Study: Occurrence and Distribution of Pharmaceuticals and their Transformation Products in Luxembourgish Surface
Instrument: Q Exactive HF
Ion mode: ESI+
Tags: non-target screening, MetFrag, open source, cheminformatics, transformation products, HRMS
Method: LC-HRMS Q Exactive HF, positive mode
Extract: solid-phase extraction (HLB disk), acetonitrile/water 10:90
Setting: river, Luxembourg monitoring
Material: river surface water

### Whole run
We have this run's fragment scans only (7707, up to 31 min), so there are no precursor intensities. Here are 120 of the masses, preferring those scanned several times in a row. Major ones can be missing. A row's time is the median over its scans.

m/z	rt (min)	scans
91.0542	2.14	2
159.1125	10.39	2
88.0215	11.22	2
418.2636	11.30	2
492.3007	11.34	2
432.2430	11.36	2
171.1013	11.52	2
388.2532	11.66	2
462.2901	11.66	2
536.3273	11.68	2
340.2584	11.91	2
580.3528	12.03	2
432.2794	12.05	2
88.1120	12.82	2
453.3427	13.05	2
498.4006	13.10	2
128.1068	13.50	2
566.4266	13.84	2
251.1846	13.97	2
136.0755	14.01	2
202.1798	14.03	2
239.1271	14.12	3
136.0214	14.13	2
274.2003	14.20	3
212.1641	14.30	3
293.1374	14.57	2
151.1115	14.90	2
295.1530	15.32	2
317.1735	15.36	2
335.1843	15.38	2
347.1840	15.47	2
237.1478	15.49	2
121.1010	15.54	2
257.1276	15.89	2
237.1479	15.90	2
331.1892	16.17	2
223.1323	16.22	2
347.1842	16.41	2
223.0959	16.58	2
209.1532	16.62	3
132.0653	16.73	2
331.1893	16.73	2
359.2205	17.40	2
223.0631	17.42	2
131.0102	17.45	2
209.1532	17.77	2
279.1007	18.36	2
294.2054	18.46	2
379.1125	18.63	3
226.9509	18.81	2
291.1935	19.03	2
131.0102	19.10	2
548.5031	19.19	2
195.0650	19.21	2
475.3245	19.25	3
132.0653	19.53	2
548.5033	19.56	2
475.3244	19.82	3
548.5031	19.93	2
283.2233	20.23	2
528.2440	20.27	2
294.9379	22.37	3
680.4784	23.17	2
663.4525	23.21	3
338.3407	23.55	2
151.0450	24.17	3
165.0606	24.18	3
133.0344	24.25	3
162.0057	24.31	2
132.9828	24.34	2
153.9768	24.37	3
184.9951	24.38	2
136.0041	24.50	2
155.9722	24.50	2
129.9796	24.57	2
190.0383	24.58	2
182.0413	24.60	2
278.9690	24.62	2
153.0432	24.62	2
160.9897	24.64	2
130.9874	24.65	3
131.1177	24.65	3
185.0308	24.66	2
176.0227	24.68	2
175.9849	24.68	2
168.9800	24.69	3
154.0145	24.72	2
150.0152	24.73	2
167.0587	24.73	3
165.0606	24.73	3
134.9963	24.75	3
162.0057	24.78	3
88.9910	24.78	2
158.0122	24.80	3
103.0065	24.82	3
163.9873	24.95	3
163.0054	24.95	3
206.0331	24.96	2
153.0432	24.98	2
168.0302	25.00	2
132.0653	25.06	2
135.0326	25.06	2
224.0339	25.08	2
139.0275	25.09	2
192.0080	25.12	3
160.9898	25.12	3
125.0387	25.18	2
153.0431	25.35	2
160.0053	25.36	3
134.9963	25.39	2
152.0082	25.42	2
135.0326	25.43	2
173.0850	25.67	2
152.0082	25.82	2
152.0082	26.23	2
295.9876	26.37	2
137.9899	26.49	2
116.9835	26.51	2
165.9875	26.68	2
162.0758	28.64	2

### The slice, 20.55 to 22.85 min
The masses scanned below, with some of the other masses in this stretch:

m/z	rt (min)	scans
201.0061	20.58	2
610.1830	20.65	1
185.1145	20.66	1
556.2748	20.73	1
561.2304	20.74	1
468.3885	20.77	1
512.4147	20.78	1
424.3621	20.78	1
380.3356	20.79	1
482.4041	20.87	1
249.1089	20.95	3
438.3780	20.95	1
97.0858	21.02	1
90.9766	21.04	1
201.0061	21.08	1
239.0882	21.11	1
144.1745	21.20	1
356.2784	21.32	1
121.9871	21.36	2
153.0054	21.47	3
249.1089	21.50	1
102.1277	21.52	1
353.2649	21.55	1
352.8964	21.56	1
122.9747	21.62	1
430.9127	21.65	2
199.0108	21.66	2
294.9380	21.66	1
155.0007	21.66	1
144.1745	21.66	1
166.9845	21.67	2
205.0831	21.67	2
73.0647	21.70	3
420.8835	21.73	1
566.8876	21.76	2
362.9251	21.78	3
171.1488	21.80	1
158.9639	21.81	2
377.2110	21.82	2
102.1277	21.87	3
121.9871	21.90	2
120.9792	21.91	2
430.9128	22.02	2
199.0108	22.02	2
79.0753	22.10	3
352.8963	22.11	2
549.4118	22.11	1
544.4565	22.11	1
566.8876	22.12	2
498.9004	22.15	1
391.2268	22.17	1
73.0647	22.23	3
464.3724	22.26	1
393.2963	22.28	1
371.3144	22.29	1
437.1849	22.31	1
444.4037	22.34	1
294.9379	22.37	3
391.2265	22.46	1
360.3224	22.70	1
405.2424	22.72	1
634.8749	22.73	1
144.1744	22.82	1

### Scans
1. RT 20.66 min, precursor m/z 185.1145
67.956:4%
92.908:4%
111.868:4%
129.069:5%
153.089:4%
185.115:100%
Tentative composition C8H18NaO3+.

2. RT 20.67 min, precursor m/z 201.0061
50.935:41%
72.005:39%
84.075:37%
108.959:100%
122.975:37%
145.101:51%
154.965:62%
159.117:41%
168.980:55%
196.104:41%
Likely inorganic or metal-containing ion. This scan alone may not settle the call. (p = 0.78)

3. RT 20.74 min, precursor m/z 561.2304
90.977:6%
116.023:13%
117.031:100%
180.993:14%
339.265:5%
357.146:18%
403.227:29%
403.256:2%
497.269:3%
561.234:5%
Ion C28H42NaO6S2+, likely [M+Na]+ of C28H42O6S2; structure open. (p = 0.76).
Fragment ions: 116.023 = C6H5NaO+• | 117.031 = C6H6NaO+ | 180.993 = C6H6NaO3S+ | 339.265 = C22H36NaO+ | 561.234 = C28H42NaO6S2+ (precursor)
Possible structures for C28H42O6S2 [M+Na]+ (probability): CCCCCCCCCCCCCCCC(S(=O)(=O)Oc1ccccc1)S(=O)(=O)Oc1ccccc1 (in silico), p=18% | none of these, p=82%

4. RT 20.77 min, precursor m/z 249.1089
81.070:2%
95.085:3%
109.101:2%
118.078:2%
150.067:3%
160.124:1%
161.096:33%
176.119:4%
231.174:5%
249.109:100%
Small ions: 95.085 C7H11+, 81.070 C6H9+.

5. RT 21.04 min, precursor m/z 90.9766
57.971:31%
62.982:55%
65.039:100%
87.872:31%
Likely salt cluster ion. (p = 0.65)

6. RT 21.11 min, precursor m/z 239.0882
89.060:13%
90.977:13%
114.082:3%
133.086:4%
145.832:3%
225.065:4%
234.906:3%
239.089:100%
Small ions: 133.086 C6H13O3+, 89.060 C4H9O2+. Commonly read as 133.086 (polyethylene glycol unit), 89.060 (polyethylene glycol unit), though other structures fit.

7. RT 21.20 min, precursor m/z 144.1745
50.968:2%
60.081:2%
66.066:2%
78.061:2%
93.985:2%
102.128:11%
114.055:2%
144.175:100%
[M+H]+ of C9H21N; best candidate, uncertain: Tripropylamine, CCCN(CCC)CCC. (p = 0.53). Likely class: Organonitrogen compounds.
Fragment ions: 60.081 = C3H10N+ (loss of C6H12) | 102.128 = C6H16N+ (loss of C3H6) | 144.175 = C9H22N+ (precursor)
Possible structures for C9H21N [M+H]+ (probability): Tripropylamine, CCCN(CCC)CCC, p=53% | 2-methyl-N-propan-2-ylpentan-1-amine, CCCC(C)CNC(C)C, p=4% | Triisopropylamine, CC(C)N(C(C)C)C(C)C, p=4% | none of these, p=39%

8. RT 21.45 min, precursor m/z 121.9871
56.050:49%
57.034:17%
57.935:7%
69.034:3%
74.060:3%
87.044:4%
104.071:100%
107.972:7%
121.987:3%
Likely inorganic or metal-containing ion. This scan alone may not settle the call. (p = 0.78)

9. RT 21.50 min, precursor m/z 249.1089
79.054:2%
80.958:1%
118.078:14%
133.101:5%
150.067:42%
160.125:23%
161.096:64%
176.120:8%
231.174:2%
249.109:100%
Tentative formulas, best first: C12H16F3O2+, score 0.16. Small ions: 133.101 C10H13+.

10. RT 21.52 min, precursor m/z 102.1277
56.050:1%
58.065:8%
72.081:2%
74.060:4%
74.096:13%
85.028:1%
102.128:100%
Likely Triethylamine, CCN(CC)CC (C6H15N, [M+H]+). (p = 0.76). Likely class: Organonitrogen compounds.
Fragment ions: 58.065 = C3H8N+ (loss of C3H8) | 72.081 = C4H10N+ (loss of C2H6) | 74.096 = C4H12N+ (loss of C2H4) | 102.128 = C6H16N+ (precursor)
Possible structures for C6H15N [M+H]+ (probability): Triethylamine, CCN(CC)CC, p=76% | none of these, p=24%

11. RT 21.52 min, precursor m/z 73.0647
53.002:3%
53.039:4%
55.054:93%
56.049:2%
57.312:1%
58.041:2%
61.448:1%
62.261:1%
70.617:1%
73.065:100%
Ion C4H9O+, likely [M+H]+ of C4H8O; structure open. (p = 0.95).
Fragment ions: 55.054 = C4H7+ (loss of H2O) | 73.065 = C4H9O+ (precursor)
Possible structures for C4H8O [M+H]+ (probability): Butanone, CCC(C)=O, p=47% | 2-methylpropanal, CC(C)C=O, p=11% | none of these, p=42%

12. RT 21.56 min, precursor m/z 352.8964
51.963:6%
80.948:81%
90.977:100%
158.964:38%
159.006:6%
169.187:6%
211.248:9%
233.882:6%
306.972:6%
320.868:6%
Likely inorganic or metal-containing ion. (p = 0.80)

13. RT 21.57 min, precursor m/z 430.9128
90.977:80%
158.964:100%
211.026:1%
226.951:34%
Likely salt cluster ion. (p = 0.84)

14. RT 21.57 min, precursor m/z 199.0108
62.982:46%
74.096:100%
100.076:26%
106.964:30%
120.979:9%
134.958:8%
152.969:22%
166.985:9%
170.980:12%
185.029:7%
Likely inorganic or metal-containing ion. (p = 0.80)

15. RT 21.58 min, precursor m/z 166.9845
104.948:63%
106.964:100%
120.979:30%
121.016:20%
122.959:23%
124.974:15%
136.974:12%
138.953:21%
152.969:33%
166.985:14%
Likely inorganic or metal-containing ion. (p = 0.80)

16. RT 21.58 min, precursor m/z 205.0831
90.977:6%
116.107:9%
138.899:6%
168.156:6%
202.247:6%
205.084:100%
Tentative composition C10H14NaO3+.

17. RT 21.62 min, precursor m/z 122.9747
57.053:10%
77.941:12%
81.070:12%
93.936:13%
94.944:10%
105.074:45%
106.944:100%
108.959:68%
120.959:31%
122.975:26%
Likely inorganic or metal-containing ion. (p = 0.80)

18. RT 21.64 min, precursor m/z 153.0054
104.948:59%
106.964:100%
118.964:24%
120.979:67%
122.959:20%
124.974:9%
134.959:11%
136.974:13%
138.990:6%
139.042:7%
Likely inorganic or metal-containing ion. (p = 0.80)

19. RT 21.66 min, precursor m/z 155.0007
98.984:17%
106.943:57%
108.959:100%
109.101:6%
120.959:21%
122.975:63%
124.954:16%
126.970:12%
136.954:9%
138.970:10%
Losses from the precursor: C2H4 to 126.970, CH4O to 122.975, C2H6O to 108.959.

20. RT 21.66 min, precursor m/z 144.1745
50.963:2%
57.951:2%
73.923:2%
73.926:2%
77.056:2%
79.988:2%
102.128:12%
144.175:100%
[M+H]+ of C9H21N; best candidate, uncertain: Tripropylamine, CCCN(CCC)CCC. (p = 0.53). Likely class: Organonitrogen compounds.
Fragment ions: 102.128 = C6H16N+ (loss of C3H6) | 144.175 = C9H22N+ (precursor)
Possible structures for C9H21N [M+H]+ (probability): Tripropylamine, CCCN(CCC)CCC, p=53% | 2-ethyl-N-propan-2-ylbutan-1-amine, CCC(CC)CNC(C)C, p=4% | 2-methyl-N-propan-2-ylpentan-1-amine, CCCC(C)CNC(C)C, p=3% | none of these, p=40%

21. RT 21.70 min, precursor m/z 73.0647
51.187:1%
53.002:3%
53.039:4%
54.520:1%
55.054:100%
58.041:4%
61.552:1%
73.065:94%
Ion C4H9O+, likely [M+H]+ of C4H8O; structure open. (p = 0.95). Likely class: Organooxygen compounds.
Fragment ions: 55.054 = C4H7+ (loss of H2O) | 73.065 = C4H9O+ (precursor)
Possible structures for C4H8O [M+H]+ (probability): Butanone, CCC(C)=O, p=47% | 2-methylpropanal, CC(C)C=O, p=11% | none of these, p=42%

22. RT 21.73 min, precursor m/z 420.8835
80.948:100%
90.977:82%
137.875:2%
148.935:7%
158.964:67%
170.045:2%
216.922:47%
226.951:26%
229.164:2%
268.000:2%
Likely inorganic or metal-containing ion. (p = 0.80)

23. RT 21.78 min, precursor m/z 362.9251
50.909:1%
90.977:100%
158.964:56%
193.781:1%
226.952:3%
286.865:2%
Likely salt cluster ion. (p = 0.94)

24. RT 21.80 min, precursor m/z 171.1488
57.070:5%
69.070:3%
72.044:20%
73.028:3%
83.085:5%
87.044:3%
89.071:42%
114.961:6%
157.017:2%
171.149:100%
Likely 3-Cyclohexyl-1,1-dimethylurea, CN(C)C(=O)NC1CCCCC1 (C9H18N2O, [M+H]+). (p = 0.73).
Fragment ions: 57.070 = C4H9+ (loss of C5H10N2O) | 69.070 = C5H9+ (loss of C4H10N2O) | 72.044 = C3H6NO+ (loss of C6H13N) | 83.085 = C6H11+ (piece *C1CCCCC1) | 89.071 = C3H9N2O+ (loss of C6H10) | 171.149 = C9H19N2O+ (precursor)
Possible structures for C9H18N2O [M+H]+ (probability): 3-Cyclohexyl-1,1-dimethylurea, CN(C)C(=O)NC1CCCCC1, p=73% | none of these, p=27%

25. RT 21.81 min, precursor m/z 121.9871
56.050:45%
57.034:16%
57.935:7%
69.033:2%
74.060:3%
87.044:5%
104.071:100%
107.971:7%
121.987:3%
Likely inorganic or metal-containing ion. This scan alone may not settle the call. (p = 0.78)

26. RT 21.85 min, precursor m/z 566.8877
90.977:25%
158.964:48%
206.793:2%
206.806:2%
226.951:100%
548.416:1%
Likely salt cluster ion. (p = 0.80)

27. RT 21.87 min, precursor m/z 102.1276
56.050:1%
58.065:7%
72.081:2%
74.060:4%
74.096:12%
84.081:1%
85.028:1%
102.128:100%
Likely Triethylamine, CCN(CC)CC (C6H15N, [M+H]+). (p = 0.76). Likely class: Organonitrogen compounds.
Fragment ions: 58.065 = C3H8N+ (loss of C3H8) | 72.081 = C4H10N+ (loss of C2H6) | 74.096 = C4H12N+ (loss of C2H4) | 102.128 = C6H16N+ (precursor)
Possible structures for C6H15N [M+H]+ (probability): Triethylamine, CCN(CC)CC, p=76% | none of these, p=24%

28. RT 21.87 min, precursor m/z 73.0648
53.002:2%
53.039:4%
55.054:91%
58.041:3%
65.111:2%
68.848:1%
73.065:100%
Ion C4H9O+, likely [M+H]+ of C4H8O; structure open. (p = 0.95). Likely class: Organooxygen compounds.
Fragment ions: 55.054 = C4H7+ (loss of H2O) | 73.065 = C4H9O+ (precursor)
Possible structures for C4H8O [M+H]+ (probability): Butanone, CCC(C)=O, p=47% | 2-methylpropanal, CC(C)C=O, p=11% | none of these, p=42%

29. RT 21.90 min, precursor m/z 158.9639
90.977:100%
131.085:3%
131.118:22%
Likely salt cluster ion. This scan alone may not settle the call. (p = 0.78)

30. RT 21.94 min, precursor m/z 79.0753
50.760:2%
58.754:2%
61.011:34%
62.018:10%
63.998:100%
Tentative composition C3H11O2+. This ion alone may not settle the call.

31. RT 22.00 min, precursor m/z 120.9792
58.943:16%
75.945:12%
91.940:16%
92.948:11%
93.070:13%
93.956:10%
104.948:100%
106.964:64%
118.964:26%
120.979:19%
Likely inorganic or metal-containing ion. (p = 0.80)

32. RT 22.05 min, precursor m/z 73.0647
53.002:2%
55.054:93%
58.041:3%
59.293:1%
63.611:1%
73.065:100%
Ion C4H9O+, likely [M+H]+ of C4H8O; structure open. (p = 0.95). Likely class: Organooxygen compounds.
Fragment ions: 55.054 = C4H7+ (loss of H2O) | 73.065 = C4H9O+ (precursor)
Possible structures for C4H8O [M+H]+ (probability): Butanone, CCC(C)=O, p=47% | 2-methylpropanal, CC(C)C=O, p=11% | none of these, p=42%

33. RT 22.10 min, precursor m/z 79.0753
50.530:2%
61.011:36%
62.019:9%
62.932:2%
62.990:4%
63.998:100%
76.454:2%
Tentative composition C3H11O2+. This ion alone may not settle the call.

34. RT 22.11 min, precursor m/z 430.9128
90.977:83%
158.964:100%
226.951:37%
Likely salt cluster ion. (p = 0.84)

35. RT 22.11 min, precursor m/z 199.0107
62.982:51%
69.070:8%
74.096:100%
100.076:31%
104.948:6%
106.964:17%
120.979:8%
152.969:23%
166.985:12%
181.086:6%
Likely inorganic or metal-containing ion. (p = 0.80)

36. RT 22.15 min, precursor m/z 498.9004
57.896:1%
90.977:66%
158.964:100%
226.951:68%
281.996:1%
Likely salt cluster ion. (p = 0.96)

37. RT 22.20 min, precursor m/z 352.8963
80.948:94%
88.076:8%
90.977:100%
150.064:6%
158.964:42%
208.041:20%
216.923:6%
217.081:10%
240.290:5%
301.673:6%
Likely inorganic or metal-containing ion. (p = 0.80)

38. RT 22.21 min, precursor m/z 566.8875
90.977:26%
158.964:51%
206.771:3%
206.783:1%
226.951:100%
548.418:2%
Likely salt cluster ion. (p = 0.80)

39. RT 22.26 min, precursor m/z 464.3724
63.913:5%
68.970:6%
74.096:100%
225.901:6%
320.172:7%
Tentative composition C28H50NO4+. (p = 0.85). Likely class: Steroids and steroid derivatives.
Fragment ions: 74.096 = C4H12N+

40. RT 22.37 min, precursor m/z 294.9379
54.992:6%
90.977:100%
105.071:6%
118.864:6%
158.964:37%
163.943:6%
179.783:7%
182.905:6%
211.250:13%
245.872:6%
Likely salt cluster ion. (p = 0.65)

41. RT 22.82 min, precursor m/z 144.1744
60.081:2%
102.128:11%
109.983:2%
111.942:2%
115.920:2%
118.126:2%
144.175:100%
[M+H]+ of C9H21N; best candidate, uncertain: Tripropylamine, CCCN(CCC)CCC. (p = 0.57). Likely class: Organonitrogen compounds.
Fragment ions: 60.081 = C3H10N+ (loss of C6H12) | 102.128 = C6H16N+ (loss of C3H6) | 144.175 = C9H22N+ (precursor)
Possible structures for C9H21N [M+H]+ (probability): Tripropylamine, CCCN(CCC)CCC, p=57% | Triisopropylamine, CC(C)N(C(C)C)C(C)C, p=3% | 2-methyl-N-propan-2-ylpentan-1-amine, CCCC(C)CNC(C)C, p=3% | none of these, p=37%

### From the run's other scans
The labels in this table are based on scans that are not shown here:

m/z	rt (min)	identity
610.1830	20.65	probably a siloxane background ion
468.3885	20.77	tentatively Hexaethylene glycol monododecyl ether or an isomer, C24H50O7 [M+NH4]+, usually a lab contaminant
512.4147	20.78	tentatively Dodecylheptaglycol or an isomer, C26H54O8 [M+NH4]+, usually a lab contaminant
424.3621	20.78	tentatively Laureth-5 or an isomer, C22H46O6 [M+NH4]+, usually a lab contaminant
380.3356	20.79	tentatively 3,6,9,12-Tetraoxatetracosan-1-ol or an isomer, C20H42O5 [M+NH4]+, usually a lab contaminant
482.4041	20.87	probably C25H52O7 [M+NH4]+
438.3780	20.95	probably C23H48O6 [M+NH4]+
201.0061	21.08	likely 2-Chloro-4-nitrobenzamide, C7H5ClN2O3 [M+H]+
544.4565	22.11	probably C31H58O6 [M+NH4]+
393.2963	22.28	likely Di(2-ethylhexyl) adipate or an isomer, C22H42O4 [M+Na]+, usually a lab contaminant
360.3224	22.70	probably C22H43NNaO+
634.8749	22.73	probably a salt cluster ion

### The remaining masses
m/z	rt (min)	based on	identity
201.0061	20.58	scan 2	probably an inorganic or metal-containing ion
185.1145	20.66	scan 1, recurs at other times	tentatively C8H18NaO3+ (perhaps background, or a peak's tail)
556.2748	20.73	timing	probably [M+NH4]+ of the molecule that gives 561.2304 (C28H42O6S2)
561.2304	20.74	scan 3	probably C28H42O6S2 [M+Na]+
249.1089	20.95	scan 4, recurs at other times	not assigned (perhaps background, or a peak's tail)
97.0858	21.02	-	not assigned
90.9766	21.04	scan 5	probably a salt cluster ion
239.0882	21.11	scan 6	not assigned
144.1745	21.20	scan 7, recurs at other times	tentatively Tripropylamine, C9H21N [M+H]+, usually a lab contaminant (perhaps background, or a peak's tail)
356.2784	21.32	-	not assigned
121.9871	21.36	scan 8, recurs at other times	probably an inorganic or metal-containing ion (perhaps background, or a peak's tail)
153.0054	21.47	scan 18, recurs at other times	probably an inorganic or metal-containing ion (perhaps background, or a peak's tail)
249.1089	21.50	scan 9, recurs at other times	not assigned (perhaps background, or a peak's tail)
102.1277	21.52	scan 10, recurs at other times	likely Triethylamine, C6H15N [M+H]+, usually a lab contaminant (perhaps background, or a peak's tail)
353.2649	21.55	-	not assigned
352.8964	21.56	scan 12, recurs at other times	probably an inorganic or metal-containing ion (perhaps background, or a peak's tail)
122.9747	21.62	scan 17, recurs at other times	probably an inorganic or metal-containing ion (perhaps background, or a peak's tail)
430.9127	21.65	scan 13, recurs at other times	probably a salt cluster ion (perhaps background, or a peak's tail)
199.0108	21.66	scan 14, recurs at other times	probably an inorganic or metal-containing ion (perhaps background, or a peak's tail)
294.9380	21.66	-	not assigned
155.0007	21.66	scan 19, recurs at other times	not assigned (perhaps background, or a peak's tail)
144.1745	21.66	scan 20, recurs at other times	tentatively Tripropylamine, C9H21N [M+H]+, usually a lab contaminant (perhaps background, or a peak's tail)
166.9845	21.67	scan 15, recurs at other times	probably an inorganic or metal-containing ion (perhaps background, or a peak's tail)
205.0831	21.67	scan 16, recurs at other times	tentatively C10H14NaO3+ (perhaps background, or a peak's tail)
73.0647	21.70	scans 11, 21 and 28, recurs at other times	probably C4H8O [M+H]+ (perhaps background, or a peak's tail)
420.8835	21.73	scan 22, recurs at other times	probably an inorganic or metal-containing ion (perhaps background, or a peak's tail)
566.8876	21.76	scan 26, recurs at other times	probably a salt cluster ion (perhaps background, or a peak's tail)
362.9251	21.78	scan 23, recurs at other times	probably a salt cluster ion (perhaps background, or a peak's tail)
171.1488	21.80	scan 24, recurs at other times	likely 3-Cyclohexyl-1,1-dimethylurea, C9H18N2O [M+H]+ (perhaps background, or a peak's tail)
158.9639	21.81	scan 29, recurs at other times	probably a salt cluster ion (perhaps background, or a peak's tail)
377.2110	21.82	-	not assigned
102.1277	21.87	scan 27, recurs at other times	likely Triethylamine, C6H15N [M+H]+, usually a lab contaminant (perhaps background, or a peak's tail)
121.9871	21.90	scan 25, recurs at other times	probably an inorganic or metal-containing ion (perhaps background, or a peak's tail)
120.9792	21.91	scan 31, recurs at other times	probably an inorganic or metal-containing ion (perhaps background, or a peak's tail)
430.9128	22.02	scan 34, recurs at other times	probably a salt cluster ion (perhaps background, or a peak's tail)
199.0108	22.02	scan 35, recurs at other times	probably an inorganic or metal-containing ion (perhaps background, or a peak's tail)
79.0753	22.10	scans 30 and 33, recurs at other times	tentatively C3H11O2+ (perhaps background, or a peak's tail)
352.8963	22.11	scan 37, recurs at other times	probably an inorganic or metal-containing ion (perhaps background, or a peak's tail)
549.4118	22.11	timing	probably [M+Na]+ of the molecule that gives 544.4565 (C31H58O6)
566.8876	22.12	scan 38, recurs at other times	probably a salt cluster ion (perhaps background, or a peak's tail)
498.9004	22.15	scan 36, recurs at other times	probably a salt cluster ion (perhaps background, or a peak's tail)
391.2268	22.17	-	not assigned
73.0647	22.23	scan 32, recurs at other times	probably C4H8O [M+H]+ (perhaps background, or a peak's tail)
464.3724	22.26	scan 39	tentatively C28H50NO4+
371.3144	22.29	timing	probably [M+H]+ of the molecule that gives 393.2963 (likely Di(2-ethylhexyl) adipate or an isomer), usually a lab contaminant
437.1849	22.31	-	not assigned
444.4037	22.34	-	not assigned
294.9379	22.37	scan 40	probably a salt cluster ion
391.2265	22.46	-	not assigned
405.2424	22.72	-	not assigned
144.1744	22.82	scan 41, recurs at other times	tentatively Tripropylamine, C9H21N [M+H]+, usually a lab contaminant (perhaps background, or a peak's tail)

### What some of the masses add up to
- At 20.74 min, 2 masses probably come from one molecule, C28H42O6S2: 561.2304 [M+Na]+ and 556.2748 [M+NH4]+.
- At 22.11 min, 2 masses probably come from one molecule, C31H58O6: 544.4565 [M+NH4]+ and 549.4118 [M+Na]+.
- At 22.28 min, 2 masses probably come from one molecule, likely Di(2-ethylhexyl) adipate or an isomer (C22H42O4), usually a lab contaminant: 393.2963 [M+Na]+ and 371.3144 [M+H]+.